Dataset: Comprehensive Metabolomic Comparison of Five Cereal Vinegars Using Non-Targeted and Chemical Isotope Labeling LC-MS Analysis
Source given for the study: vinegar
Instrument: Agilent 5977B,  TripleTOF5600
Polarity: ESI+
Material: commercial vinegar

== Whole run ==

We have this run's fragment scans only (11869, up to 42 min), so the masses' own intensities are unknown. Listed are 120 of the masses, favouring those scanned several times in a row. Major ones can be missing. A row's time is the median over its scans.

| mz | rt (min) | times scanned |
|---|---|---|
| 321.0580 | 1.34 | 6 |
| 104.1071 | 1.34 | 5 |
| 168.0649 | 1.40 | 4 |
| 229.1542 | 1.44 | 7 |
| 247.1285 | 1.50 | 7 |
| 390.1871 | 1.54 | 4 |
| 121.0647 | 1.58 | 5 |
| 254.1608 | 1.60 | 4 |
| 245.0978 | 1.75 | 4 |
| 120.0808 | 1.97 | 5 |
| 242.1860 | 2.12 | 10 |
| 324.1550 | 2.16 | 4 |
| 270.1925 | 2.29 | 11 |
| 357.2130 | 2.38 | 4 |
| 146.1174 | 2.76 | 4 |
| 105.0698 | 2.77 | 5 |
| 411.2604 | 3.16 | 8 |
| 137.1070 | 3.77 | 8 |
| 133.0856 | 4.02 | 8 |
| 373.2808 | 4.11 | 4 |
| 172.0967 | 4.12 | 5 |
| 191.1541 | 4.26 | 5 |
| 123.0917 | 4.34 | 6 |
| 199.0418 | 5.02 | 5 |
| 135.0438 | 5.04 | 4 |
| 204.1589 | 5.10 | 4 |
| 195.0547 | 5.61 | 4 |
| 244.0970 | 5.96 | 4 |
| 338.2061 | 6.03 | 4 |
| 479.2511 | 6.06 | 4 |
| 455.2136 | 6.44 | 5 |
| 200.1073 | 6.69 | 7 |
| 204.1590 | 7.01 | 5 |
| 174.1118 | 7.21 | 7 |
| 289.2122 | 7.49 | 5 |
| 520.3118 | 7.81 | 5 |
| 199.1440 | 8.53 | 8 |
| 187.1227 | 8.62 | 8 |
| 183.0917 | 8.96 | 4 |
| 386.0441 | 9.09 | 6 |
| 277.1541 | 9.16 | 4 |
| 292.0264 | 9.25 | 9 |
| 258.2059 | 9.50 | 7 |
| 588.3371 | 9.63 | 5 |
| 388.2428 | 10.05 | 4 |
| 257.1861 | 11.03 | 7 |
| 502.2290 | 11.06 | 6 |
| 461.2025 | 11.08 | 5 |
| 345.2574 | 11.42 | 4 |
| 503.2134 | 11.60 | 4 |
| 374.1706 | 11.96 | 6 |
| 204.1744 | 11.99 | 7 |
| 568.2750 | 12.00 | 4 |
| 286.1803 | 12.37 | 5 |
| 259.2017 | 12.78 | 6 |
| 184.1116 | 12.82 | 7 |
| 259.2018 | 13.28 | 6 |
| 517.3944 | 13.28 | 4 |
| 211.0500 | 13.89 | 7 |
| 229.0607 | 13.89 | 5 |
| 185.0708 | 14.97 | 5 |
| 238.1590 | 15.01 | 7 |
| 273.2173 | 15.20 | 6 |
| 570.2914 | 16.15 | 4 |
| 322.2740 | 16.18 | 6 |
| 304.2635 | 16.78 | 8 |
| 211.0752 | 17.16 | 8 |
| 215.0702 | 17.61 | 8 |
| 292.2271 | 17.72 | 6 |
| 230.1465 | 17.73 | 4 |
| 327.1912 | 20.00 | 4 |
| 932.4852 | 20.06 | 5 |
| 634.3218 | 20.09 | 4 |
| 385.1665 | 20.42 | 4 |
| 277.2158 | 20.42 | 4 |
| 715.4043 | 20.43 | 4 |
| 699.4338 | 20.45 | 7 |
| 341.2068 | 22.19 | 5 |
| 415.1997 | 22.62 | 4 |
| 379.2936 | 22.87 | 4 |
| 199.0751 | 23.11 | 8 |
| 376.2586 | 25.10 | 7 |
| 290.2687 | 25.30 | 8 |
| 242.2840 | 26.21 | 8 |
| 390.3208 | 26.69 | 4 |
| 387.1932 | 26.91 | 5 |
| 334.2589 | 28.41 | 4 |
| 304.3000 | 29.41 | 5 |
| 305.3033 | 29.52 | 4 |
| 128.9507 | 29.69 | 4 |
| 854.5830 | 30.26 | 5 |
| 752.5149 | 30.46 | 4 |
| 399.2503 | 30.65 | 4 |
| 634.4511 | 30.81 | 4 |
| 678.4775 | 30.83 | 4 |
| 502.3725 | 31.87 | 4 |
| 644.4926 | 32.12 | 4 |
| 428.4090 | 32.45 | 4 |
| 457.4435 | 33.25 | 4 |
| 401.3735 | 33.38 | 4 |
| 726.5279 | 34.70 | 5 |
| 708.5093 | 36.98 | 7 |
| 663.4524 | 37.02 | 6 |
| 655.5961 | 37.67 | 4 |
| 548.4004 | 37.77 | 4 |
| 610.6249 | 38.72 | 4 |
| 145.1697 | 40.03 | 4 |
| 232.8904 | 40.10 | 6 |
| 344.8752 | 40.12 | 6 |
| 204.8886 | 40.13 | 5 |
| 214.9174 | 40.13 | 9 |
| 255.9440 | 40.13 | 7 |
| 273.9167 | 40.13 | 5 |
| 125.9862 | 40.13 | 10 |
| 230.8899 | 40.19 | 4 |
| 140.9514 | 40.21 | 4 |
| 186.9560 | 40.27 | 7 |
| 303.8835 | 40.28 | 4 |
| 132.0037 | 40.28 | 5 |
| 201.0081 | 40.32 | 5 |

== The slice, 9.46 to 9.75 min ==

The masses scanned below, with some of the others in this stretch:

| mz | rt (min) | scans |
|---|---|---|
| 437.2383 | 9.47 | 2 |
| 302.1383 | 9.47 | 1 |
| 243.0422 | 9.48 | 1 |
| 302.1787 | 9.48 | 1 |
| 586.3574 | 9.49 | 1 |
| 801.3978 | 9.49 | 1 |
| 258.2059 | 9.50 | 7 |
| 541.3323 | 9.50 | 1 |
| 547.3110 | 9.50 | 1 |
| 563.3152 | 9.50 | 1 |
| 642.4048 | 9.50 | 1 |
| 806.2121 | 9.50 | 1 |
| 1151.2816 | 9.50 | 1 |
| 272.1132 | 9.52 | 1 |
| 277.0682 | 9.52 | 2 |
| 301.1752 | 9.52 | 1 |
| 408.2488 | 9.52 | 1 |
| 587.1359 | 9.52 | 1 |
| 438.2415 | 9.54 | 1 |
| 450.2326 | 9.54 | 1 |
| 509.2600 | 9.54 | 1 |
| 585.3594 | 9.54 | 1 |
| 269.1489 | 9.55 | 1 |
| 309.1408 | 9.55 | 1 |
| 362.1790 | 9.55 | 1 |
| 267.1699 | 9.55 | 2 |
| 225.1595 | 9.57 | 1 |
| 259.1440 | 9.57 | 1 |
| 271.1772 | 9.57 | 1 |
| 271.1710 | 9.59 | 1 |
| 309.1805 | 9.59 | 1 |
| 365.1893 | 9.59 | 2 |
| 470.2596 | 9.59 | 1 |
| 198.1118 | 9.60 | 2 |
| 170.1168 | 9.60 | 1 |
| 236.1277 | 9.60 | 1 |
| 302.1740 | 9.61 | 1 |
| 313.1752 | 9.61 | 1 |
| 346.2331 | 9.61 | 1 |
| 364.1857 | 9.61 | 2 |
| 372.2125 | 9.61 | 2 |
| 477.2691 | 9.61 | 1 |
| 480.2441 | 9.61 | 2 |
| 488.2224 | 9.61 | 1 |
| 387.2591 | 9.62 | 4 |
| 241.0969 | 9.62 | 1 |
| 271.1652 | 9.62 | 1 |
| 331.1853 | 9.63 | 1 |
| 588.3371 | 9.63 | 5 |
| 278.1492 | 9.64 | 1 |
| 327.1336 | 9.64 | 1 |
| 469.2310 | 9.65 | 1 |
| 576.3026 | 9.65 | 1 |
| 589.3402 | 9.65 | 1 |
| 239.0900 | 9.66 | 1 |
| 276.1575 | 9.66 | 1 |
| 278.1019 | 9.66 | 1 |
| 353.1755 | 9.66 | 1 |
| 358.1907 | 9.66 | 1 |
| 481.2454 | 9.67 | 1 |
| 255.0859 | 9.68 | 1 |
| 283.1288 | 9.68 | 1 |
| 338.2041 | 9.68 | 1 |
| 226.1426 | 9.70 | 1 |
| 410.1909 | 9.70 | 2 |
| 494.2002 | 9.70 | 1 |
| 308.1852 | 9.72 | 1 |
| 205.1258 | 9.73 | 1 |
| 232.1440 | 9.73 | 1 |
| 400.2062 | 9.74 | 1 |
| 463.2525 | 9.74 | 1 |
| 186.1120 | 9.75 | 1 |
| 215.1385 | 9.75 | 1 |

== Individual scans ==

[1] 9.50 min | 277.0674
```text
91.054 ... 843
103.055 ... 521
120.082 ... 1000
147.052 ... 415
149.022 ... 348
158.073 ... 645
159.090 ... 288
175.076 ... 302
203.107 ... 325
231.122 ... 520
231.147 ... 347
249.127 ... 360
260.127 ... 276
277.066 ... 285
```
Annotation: Low-mass fragments fit 120.082 C8H10N+, 103.055 C8H7+, 91.054 C7H7+. Commonly read as 120.082 (phenylalanine immonium), 91.054 (benzyl or tropylium), though other structures fit.

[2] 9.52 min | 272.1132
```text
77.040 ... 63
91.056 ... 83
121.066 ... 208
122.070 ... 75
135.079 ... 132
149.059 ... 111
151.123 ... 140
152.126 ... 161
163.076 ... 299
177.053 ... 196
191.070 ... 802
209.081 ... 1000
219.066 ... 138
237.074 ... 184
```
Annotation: C12H18NO6+; most likely C12H14O6 as [M+NH4]+. No structure assigned. Likely class: Phenylpropanoic acids.
Annotated peaks:
- m/z 219.066 C12H11O4+ (loss of 2 H2O + NH3)
- m/z 209.081 C11H13O4+ (loss of CH5NO2)
- m/z 191.070 C11H11O3+
- m/z 163.076 C10H11O2+
- m/z 149.059 C9H9O2+
- m/z 77.040 C6H5+

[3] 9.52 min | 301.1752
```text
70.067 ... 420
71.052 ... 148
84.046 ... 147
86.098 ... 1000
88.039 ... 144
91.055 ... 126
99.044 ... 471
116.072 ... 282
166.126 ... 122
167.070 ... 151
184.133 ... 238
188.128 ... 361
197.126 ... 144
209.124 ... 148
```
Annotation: Ion formula probably C14H25N2O5+. The call may need more than this one scan.

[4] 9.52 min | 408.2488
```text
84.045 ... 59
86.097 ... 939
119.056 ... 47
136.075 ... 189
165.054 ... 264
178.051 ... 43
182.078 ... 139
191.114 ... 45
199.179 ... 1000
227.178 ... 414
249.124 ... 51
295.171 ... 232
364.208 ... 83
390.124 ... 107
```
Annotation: The ion is C21H34N3O5+.
Annotated peaks:
- m/z 295.171 C20H23O2+
- m/z 249.124 C13H17N2O3+
- m/z 227.178 C17H23+
- m/z 182.078 C4H12N3O5+
- m/z 178.051 C9H8NO3+
- m/z 165.054 C9H9O3+
- m/z 136.075 C8H10NO+
- m/z 86.097 C5H12N+
- m/z 84.045 C4H6NO+

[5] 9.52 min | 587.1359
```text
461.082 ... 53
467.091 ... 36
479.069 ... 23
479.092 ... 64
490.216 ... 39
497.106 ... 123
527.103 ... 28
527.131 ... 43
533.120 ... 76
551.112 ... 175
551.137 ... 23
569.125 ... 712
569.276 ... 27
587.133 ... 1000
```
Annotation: Schaftoside, O=c1cc(-c2ccc(O)cc2)oc2c(C3OCC(O)C(O)C3O)c(O)c(C3OC(CO)C(O)C(O)C3O)c(O)c12 or a close isomer (C26H28O14, [M+Na]+).
Structure candidates for C26H28O14 [M+Na]+, most likely first:
- Schaftoside, O=c1cc(-c2ccc(O)cc2)oc2c(C3OCC(O)C(O)C3O)c(O)c(C3OC(CO)C(O)C(O)C3O)c(O)c12 (29%)
- Isoschaftoside, O=c1cc(-c2ccc(O)cc2)oc2c(C3OC(CO)C(O)C(O)C3O)c(O)c(C3OCC(O)C(O)C3O)c(O)c12 (11%)
- COc1ccc(-c2cc(=O)c3c(O)c(C4OCC(O)C(O)C4O)c(O)c(C4OCC(O)C(O)C4O)c3o2)cc1O (3%)
- not listed (57%)
Annotated peaks:
- m/z 587.133 C26H28NaO14+ precursor
- m/z 569.125 C26H26NaO13+ (loss of H2O)
- m/z 479.092 C23H20NaO10+

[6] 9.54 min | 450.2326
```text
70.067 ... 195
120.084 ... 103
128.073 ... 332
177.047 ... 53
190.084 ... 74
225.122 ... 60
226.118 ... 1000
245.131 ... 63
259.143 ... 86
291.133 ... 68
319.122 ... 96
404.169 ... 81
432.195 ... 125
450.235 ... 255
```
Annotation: The ion is C21H32N5O6+. Another ion of the same compound would help confirm this.
Annotated peaks:
- m/z 450.235 C21H32N5O6+ precursor
- m/z 291.133 C15H19N2O4+
- m/z 245.131 C14H17N2O2+
- m/z 226.118 C10H16N3O3+

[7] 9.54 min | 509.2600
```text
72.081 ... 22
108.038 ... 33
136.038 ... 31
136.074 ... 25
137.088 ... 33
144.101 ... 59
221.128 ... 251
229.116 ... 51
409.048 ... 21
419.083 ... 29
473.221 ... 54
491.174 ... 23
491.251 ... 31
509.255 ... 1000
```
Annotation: Precursor loses H2O to 491.251. Low-mass fragments fit 72.081 C4H10N+.

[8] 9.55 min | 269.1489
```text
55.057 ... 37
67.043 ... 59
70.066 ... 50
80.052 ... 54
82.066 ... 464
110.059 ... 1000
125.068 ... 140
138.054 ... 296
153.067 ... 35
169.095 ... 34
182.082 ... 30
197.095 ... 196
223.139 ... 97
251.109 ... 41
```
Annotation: C13H21N2O4+; most likely C13H20N2O4 as [M+H]+. No structure assigned.
Annotated peaks:
- m/z 138.054 C7H8NO2+
- m/z 110.059 C6H8NO+
- m/z 82.066 C5H8N+
- m/z 70.066 C4H8N+

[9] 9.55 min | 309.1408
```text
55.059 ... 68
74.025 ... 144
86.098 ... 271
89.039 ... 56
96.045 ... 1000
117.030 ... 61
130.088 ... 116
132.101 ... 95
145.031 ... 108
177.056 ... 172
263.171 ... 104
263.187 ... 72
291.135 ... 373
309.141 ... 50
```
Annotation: C15H21N2O5+; most likely C15H20N2O5 as [M+H]+. No structure assigned.
Annotated peaks:
- m/z 291.135 C15H19N2O4+ (loss of H2O)
- m/z 177.056 C10H9O3+
- m/z 132.101 C6H14NO2+
- m/z 117.030 C3H5N2O3+
- m/z 96.045 C5H6NO+
- m/z 89.039 C7H5+
- m/z 86.098 C5H12N+
- m/z 74.025 C2H4NO2+

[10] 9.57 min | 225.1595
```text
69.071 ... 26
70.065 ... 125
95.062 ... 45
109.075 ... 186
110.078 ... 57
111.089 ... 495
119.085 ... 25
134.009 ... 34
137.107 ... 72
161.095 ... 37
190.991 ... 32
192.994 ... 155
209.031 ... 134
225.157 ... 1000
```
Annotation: Low-mass fragments fit 137.107 C8H13N2+, 70.065 C4H8N+. Commonly read as 70.065 (proline immonium), though other structures fit.

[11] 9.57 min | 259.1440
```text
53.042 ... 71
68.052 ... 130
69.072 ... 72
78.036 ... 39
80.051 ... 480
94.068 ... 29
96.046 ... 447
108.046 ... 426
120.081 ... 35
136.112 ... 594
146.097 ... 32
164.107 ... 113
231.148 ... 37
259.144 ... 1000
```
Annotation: Low-mass fragments fit 146.097 C10H12N+, 136.112 C9H14N+, 120.081 C8H10N+, 108.046 C6H6NO+.

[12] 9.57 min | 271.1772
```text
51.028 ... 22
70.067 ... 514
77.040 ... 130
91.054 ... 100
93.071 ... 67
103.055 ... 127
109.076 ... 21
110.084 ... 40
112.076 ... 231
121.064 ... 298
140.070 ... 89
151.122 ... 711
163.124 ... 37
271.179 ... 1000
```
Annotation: The ion is C17H23N2O+.

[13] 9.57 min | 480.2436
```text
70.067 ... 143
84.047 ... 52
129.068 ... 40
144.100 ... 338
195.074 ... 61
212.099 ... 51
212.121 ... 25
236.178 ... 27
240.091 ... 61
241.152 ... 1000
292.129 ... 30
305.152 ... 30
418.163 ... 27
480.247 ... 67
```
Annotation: C22H34N5O7+; most likely C22H33N5O7 as [M+H]+. No structure assigned.
Annotated peaks:
- m/z 480.247 C22H34N5O7+ precursor
- m/z 241.152 C7H21N4O5+

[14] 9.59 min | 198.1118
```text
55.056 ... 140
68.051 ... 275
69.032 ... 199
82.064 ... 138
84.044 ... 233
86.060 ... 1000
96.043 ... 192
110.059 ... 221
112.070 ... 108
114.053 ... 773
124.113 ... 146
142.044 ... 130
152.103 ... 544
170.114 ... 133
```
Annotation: Precursor loses C2H2O3 to 124.113. Low-mass fragments fit 124.113 C8H14N+, 86.060 C4H8NO+.

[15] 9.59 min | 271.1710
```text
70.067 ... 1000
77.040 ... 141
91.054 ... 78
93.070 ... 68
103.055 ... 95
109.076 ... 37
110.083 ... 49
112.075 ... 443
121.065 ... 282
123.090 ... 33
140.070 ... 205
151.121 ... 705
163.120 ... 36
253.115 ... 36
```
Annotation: Low-mass fragments fit 103.055 C8H7+, 93.070 C7H9+, 91.054 C7H7+, 77.040 C6H5+.

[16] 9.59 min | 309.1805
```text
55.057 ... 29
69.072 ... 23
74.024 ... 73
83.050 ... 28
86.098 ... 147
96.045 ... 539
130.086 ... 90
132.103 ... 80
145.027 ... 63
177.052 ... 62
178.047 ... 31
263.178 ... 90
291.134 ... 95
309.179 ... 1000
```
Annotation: Formula candidates: C16H25N2O4+ 0.72. If right, neutral C16H24N2O4, [M+H]+. Assuming C16H25N2O4+: fragment formulas: 145.027 C9H5O2+, 132.103 C6H14NO2+, 130.086 C6H12NO2+, 96.045 C5H6NO+, 83.050 C5H7O+, 74.024 C2H4NO2+.

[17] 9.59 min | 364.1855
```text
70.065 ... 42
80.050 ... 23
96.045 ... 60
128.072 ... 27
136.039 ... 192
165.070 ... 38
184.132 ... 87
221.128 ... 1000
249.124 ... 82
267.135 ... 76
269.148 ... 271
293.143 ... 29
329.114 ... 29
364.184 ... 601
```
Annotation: Formula candidates: C18H26N3O5+ 0.30. Low-mass fragments fit 96.045 C5H6NO+.

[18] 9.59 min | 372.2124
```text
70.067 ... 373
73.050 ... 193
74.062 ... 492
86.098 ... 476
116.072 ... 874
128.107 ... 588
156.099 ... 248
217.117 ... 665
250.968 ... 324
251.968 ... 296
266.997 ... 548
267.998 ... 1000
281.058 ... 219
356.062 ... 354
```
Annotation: C17H30N3O6+; most likely C17H29N3O6 as [M+H]+. No structure assigned. Some main peaks are unassigned, so the spectrum may be mixed.

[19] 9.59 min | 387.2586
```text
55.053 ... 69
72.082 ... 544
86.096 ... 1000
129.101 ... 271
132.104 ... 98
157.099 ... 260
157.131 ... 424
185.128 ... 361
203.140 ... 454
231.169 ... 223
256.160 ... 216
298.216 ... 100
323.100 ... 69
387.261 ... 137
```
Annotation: C18H35N4O5+; most likely C18H34N4O5 as [M+H]+. No structure assigned.
Structure candidates for C18H34N4O5 [M+H]+, most likely first:
- CCC(C)C(N)C(=O)NC(C)C(=O)NC(C)C(=O)NC(C(=O)O)C(C)CC (5%)
- CC(C)CC(N)C(=O)NC(C)C(=O)NC(C)C(=O)NC(CC(C)C)C(=O)O (in silico) (4%)
- CC(C)CC(NC(=O)C(C)NC(=O)C(CC(C)C)NC(=O)C(C)N)C(=O)O (4%)
- not listed (87%)
Annotated peaks:
- m/z 387.261 C18H35N4O5+ precursor
- m/z 231.169 C11H23N2O3+
- m/z 203.140 C9H19N2O3+
- m/z 185.128 C9H17N2O2+
- m/z 129.101 C6H13N2O+
- m/z 86.096 C5H12N+
- m/z 72.082 C4H10N+
- m/z 55.053 C4H7+

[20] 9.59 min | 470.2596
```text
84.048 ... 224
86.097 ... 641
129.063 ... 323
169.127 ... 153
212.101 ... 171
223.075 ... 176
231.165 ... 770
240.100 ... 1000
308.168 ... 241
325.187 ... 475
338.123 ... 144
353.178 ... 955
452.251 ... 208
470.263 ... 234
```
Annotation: Ion formula probably C21H36N5O7+.
Annotated peaks:
- m/z 470.263 C21H36N5O7+ precursor
- m/z 452.251 C21H34N5O6+ (loss of H2O)
- m/z 338.123 C16H20NO7+
- m/z 325.187 C15H25N4O4+
- m/z 223.075 C15H11O2+
- m/z 86.097 C5H12N+

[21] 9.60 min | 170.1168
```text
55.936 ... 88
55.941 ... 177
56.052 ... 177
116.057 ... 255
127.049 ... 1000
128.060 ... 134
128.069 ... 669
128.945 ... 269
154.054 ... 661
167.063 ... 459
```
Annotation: Ion formula probably C9H16NO2+. Some main peaks are unassigned, so the spectrum may be mixed.

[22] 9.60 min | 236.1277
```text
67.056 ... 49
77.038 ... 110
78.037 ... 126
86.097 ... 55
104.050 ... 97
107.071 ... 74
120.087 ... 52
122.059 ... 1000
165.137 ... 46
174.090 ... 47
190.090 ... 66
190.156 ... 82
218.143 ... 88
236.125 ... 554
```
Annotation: Formula candidates: C13H18NO3+ 0.59. If right, neutral C13H17NO3, [M+H]+. Assuming C13H18NO3+: fragments: 174.090 C11H12NO+, 122.059 C7H8NO+, 107.071 C4H11O3+, 104.050 C7H6N+, 86.097 C5H12N+, 77.038 C6H5+.

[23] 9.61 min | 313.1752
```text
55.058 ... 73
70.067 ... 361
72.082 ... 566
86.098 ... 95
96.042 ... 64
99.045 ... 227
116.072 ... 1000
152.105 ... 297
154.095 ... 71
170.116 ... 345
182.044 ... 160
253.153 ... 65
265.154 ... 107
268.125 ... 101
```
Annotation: C15H25N2O5+; most likely C15H24N2O5 as [M+H]+. No structure assigned.

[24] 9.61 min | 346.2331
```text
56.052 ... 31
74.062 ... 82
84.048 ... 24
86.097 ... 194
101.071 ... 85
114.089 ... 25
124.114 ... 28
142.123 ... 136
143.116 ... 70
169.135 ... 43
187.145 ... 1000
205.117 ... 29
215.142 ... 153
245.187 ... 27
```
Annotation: Tentatively Thr-Ile-Leu, CCC(C)C(NC(=O)C(N)C(C)O)C(=O)NC(CC(C)C)C(=O)O or a related isomer (C16H31N3O5, [M+H]+).
Structure candidates for C16H31N3O5 [M+H]+, most likely first:
- Thr-Ile-Leu, CCC(C)C(NC(=O)C(N)C(C)O)C(=O)NC(CC(C)C)C(=O)O (4%)
- Thr-Ile-Ile, CCC(C)C(NC(=O)C(NC(=O)C(N)C(C)O)C(C)CC)C(=O)O (4%)
- Thr-Leu-Leu, CC(C)CC(NC(=O)C(CC(C)C)NC(=O)C(N)C(C)O)C(=O)O (4%)
- Thr-Leu-Ile, CCC(C)C(NC(=O)C(CC(C)C)NC(=O)C(N)C(C)O)C(=O)O (4%)
- not listed (84%)
Annotated peaks:
- m/z 187.145 C9H19N2O2+
- m/z 169.135 C9H17N2O+
- m/z 142.123 C8H16NO+
- m/z 101.071 C4H9N2O+
- m/z 86.097 C5H12N+

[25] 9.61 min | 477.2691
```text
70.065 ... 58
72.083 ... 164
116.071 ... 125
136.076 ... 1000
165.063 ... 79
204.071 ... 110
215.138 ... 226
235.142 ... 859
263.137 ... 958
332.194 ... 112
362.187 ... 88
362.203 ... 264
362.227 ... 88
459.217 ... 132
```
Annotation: C24H37N4O6+; most likely C24H36N4O6 as [M+H]+. No structure assigned. Likely class: Carboxylic acids and derivatives.
Structure candidates for C24H36N4O6 [M+H]+, most likely first:
- CC(C)C(NC(=O)C(N)Cc1ccc(O)cc1)C(=O)NC(C(=O)N1CCCC1C(=O)O)C(C)C (in silico) (19%)
- not listed (81%)
Annotated peaks:
- m/z 362.227 C16H32N3O6+
- m/z 362.187 C22H24N3O2+
- m/z 215.138 C10H19N2O3+
- m/z 136.076 C8H10NO+
- m/z 116.071 C5H10NO2+
- m/z 70.065 C4H8N+

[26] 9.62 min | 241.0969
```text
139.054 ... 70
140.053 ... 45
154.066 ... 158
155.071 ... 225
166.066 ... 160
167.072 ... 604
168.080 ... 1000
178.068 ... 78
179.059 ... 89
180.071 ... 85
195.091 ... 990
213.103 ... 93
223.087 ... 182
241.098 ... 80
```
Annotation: The ion is C14H13N2O2+.
Annotated peaks:
- m/z 241.098 C14H13N2O2+ precursor
- m/z 223.087 C14H11N2O+ (loss of H2O)
- m/z 213.103 C13H13N2O+ (loss of CO)
- m/z 195.091 C13H11N2+ (loss of CH2O2)
- m/z 168.080 C12H10N+ (loss of C2H3NO2)
- m/z 166.066 C12H8N+ (loss of C2H5NO2)
- m/z 154.066 C11H8N+ (loss of C3H5NO2)
- m/z 139.054 C11H7+

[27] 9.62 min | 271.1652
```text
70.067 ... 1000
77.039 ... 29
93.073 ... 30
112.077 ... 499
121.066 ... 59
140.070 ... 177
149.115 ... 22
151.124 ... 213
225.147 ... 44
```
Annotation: C13H23N2O4+; most likely C13H22N2O4 as [M+H]+. No structure assigned.

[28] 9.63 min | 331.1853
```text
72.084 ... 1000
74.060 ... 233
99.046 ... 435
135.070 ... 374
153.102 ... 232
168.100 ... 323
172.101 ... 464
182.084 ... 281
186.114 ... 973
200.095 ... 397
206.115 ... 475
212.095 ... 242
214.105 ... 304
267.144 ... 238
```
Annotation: Ion formula probably C15H27N2O6+. Another ion of the same compound would help confirm this.

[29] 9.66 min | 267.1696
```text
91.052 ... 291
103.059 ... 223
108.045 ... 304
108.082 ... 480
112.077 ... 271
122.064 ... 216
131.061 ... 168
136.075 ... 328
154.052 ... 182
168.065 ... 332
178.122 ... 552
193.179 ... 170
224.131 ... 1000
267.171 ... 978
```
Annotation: C14H23N2O3+; most likely C14H22N2O3 as [M+H]+. No structure assigned.

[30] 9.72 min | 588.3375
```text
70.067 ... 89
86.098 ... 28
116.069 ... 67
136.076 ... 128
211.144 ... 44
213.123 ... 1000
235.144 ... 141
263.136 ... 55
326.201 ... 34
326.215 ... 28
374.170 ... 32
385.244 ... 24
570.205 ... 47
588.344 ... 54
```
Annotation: C30H46N5O7+; most likely C30H45N5O7 as [M+H]+. No structure assigned.
Structure candidates for C30H45N5O7 [M+H]+, most likely first:
- CCC(C)C(NC(=O)C(NC(=O)C(N)Cc1ccc(O)cc1)C(C)C)C(=O)N1CCCC1C(=O)N1CCCC1C(=O)O (in silico) (14%)
- CC(C)CC(NC(=O)C(NC(=O)C(N)Cc1ccc(O)cc1)C(C)C)C(=O)N1CCCC1C(=O)N1CCCC1C(=O)O (in silico) (7%)
- not listed (79%)
Annotated peaks:
- m/z 588.344 C30H46N5O7+ precursor
- m/z 263.136 C9H19N4O5+
- m/z 235.144 C13H19N2O2+
- m/z 213.123 C10H17N2O3+
- m/z 211.144 C11H19N2O2+
- m/z 136.076 C8H10NO+

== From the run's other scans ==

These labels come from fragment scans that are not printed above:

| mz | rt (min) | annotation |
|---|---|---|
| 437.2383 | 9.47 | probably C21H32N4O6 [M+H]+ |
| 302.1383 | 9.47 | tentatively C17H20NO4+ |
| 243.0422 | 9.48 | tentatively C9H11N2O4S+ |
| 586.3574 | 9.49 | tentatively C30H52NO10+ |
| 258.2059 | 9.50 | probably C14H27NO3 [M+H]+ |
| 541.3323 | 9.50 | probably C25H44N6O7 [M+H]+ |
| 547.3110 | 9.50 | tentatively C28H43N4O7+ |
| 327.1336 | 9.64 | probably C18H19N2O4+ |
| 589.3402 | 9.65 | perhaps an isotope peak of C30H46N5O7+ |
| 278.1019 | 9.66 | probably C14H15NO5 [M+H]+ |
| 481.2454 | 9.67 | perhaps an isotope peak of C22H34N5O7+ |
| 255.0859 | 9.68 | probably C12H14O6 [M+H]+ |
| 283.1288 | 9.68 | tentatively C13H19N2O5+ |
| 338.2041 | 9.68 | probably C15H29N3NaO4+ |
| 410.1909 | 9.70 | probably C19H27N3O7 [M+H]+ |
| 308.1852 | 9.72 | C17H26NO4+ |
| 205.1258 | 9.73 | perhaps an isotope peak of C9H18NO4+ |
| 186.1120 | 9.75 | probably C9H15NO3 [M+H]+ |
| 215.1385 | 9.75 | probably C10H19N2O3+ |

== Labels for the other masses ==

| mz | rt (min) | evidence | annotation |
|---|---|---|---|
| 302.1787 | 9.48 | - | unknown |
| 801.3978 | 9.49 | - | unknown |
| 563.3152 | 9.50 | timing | probably [M+Na]+ of the molecule that gives 541.3323 (C25H44N6O7) |
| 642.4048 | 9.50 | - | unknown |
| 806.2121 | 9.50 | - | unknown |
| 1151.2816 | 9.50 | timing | probably [2M+Na]+ of the molecule that gives 587.1359 (Schaftoside or an isomer) |
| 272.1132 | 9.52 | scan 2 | probably C12H14O6 [M+NH4]+ |
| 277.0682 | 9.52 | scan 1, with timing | probably [M+Na]+ of the molecule that gives 272.1132 (C12H14O6) |
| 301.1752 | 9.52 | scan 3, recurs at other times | tentatively C14H25N2O5+ (perhaps background, or a peak's tail) |
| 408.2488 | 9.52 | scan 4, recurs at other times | C21H34N3O5+ (perhaps background, or a peak's tail) |
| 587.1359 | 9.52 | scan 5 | Schaftoside or an isomer, C26H28O14 [M+Na]+ |
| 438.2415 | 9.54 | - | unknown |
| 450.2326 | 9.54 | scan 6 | probably C21H32N5O6+ |
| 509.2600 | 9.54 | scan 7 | unknown |
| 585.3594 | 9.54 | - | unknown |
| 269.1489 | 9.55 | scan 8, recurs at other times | probably C13H20N2O4 [M+H]+ (perhaps background, or a peak's tail) |
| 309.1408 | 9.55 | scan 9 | probably C15H20N2O5 [M+H]+ |
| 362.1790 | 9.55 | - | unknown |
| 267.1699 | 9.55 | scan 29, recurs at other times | probably C14H22N2O3 [M+H]+ (perhaps background, or a peak's tail) |
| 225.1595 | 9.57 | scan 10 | unknown |
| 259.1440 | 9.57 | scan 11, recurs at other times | unknown (perhaps background, or a peak's tail) |
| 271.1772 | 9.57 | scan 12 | probably C17H23N2O+ |
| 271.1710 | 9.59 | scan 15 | unknown |
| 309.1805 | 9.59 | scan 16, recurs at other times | unknown (perhaps background, or a peak's tail) |
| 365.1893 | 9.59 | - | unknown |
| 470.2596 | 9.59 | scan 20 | tentatively C21H36N5O7+ |
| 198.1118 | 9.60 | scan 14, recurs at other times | unknown (perhaps background, or a peak's tail) |
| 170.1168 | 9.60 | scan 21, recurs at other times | tentatively C9H16NO2+ (the spectrum may be mixed) (perhaps background, or a peak's tail) |
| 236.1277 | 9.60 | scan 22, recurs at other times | unknown (perhaps background, or a peak's tail) |
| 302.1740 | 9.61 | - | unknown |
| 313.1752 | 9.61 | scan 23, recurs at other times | probably C15H24N2O5 [M+H]+ (perhaps background, or a peak's tail) |
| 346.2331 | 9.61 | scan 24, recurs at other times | tentatively Thr-Ile-Leu or an isomer, C16H31N3O5 [M+H]+ (perhaps background, or a peak's tail) |
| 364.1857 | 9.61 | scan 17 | unknown |
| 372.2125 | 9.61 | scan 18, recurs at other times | probably C17H29N3O6 [M+H]+ (the spectrum may be mixed) (perhaps background, or a peak's tail) |
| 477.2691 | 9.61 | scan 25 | probably C24H36N4O6 [M+H]+ |
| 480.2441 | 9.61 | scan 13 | probably C22H33N5O7 [M+H]+ |
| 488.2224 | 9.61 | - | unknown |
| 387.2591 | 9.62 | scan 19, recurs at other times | probably C18H34N4O5 [M+H]+ (perhaps background, or a peak's tail) |
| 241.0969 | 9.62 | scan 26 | C14H13N2O2+ |
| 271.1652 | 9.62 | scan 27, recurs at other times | probably C13H22N2O4 [M+H]+ (perhaps background, or a peak's tail) |
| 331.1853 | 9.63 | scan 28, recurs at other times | tentatively C15H27N2O6+ (perhaps background, or a peak's tail) |
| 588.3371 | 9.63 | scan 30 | probably C30H45N5O7 [M+H]+ |
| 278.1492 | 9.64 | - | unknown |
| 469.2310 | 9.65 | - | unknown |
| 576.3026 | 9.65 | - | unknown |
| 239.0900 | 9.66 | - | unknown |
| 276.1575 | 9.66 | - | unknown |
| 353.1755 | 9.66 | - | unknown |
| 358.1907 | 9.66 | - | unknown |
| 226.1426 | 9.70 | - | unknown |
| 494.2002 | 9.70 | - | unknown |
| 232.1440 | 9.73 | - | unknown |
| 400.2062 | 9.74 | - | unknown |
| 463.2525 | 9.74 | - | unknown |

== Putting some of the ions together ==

- At 9.50 min, 2 masses probably come from one molecule, C25H44N6O7: 541.3323 [M+H]+ and 563.3152 [M+Na]+.
- At 9.52 min, 2 masses probably come from one molecule, C12H14O6: 272.1132 [M+NH4]+ and 277.0682 [M+Na]+.
- At 9.52 min, 2 masses probably come from one molecule, Schaftoside or an isomer (C26H28O14): 587.1359 [M+Na]+ and 1151.2816 [2M+Na]+.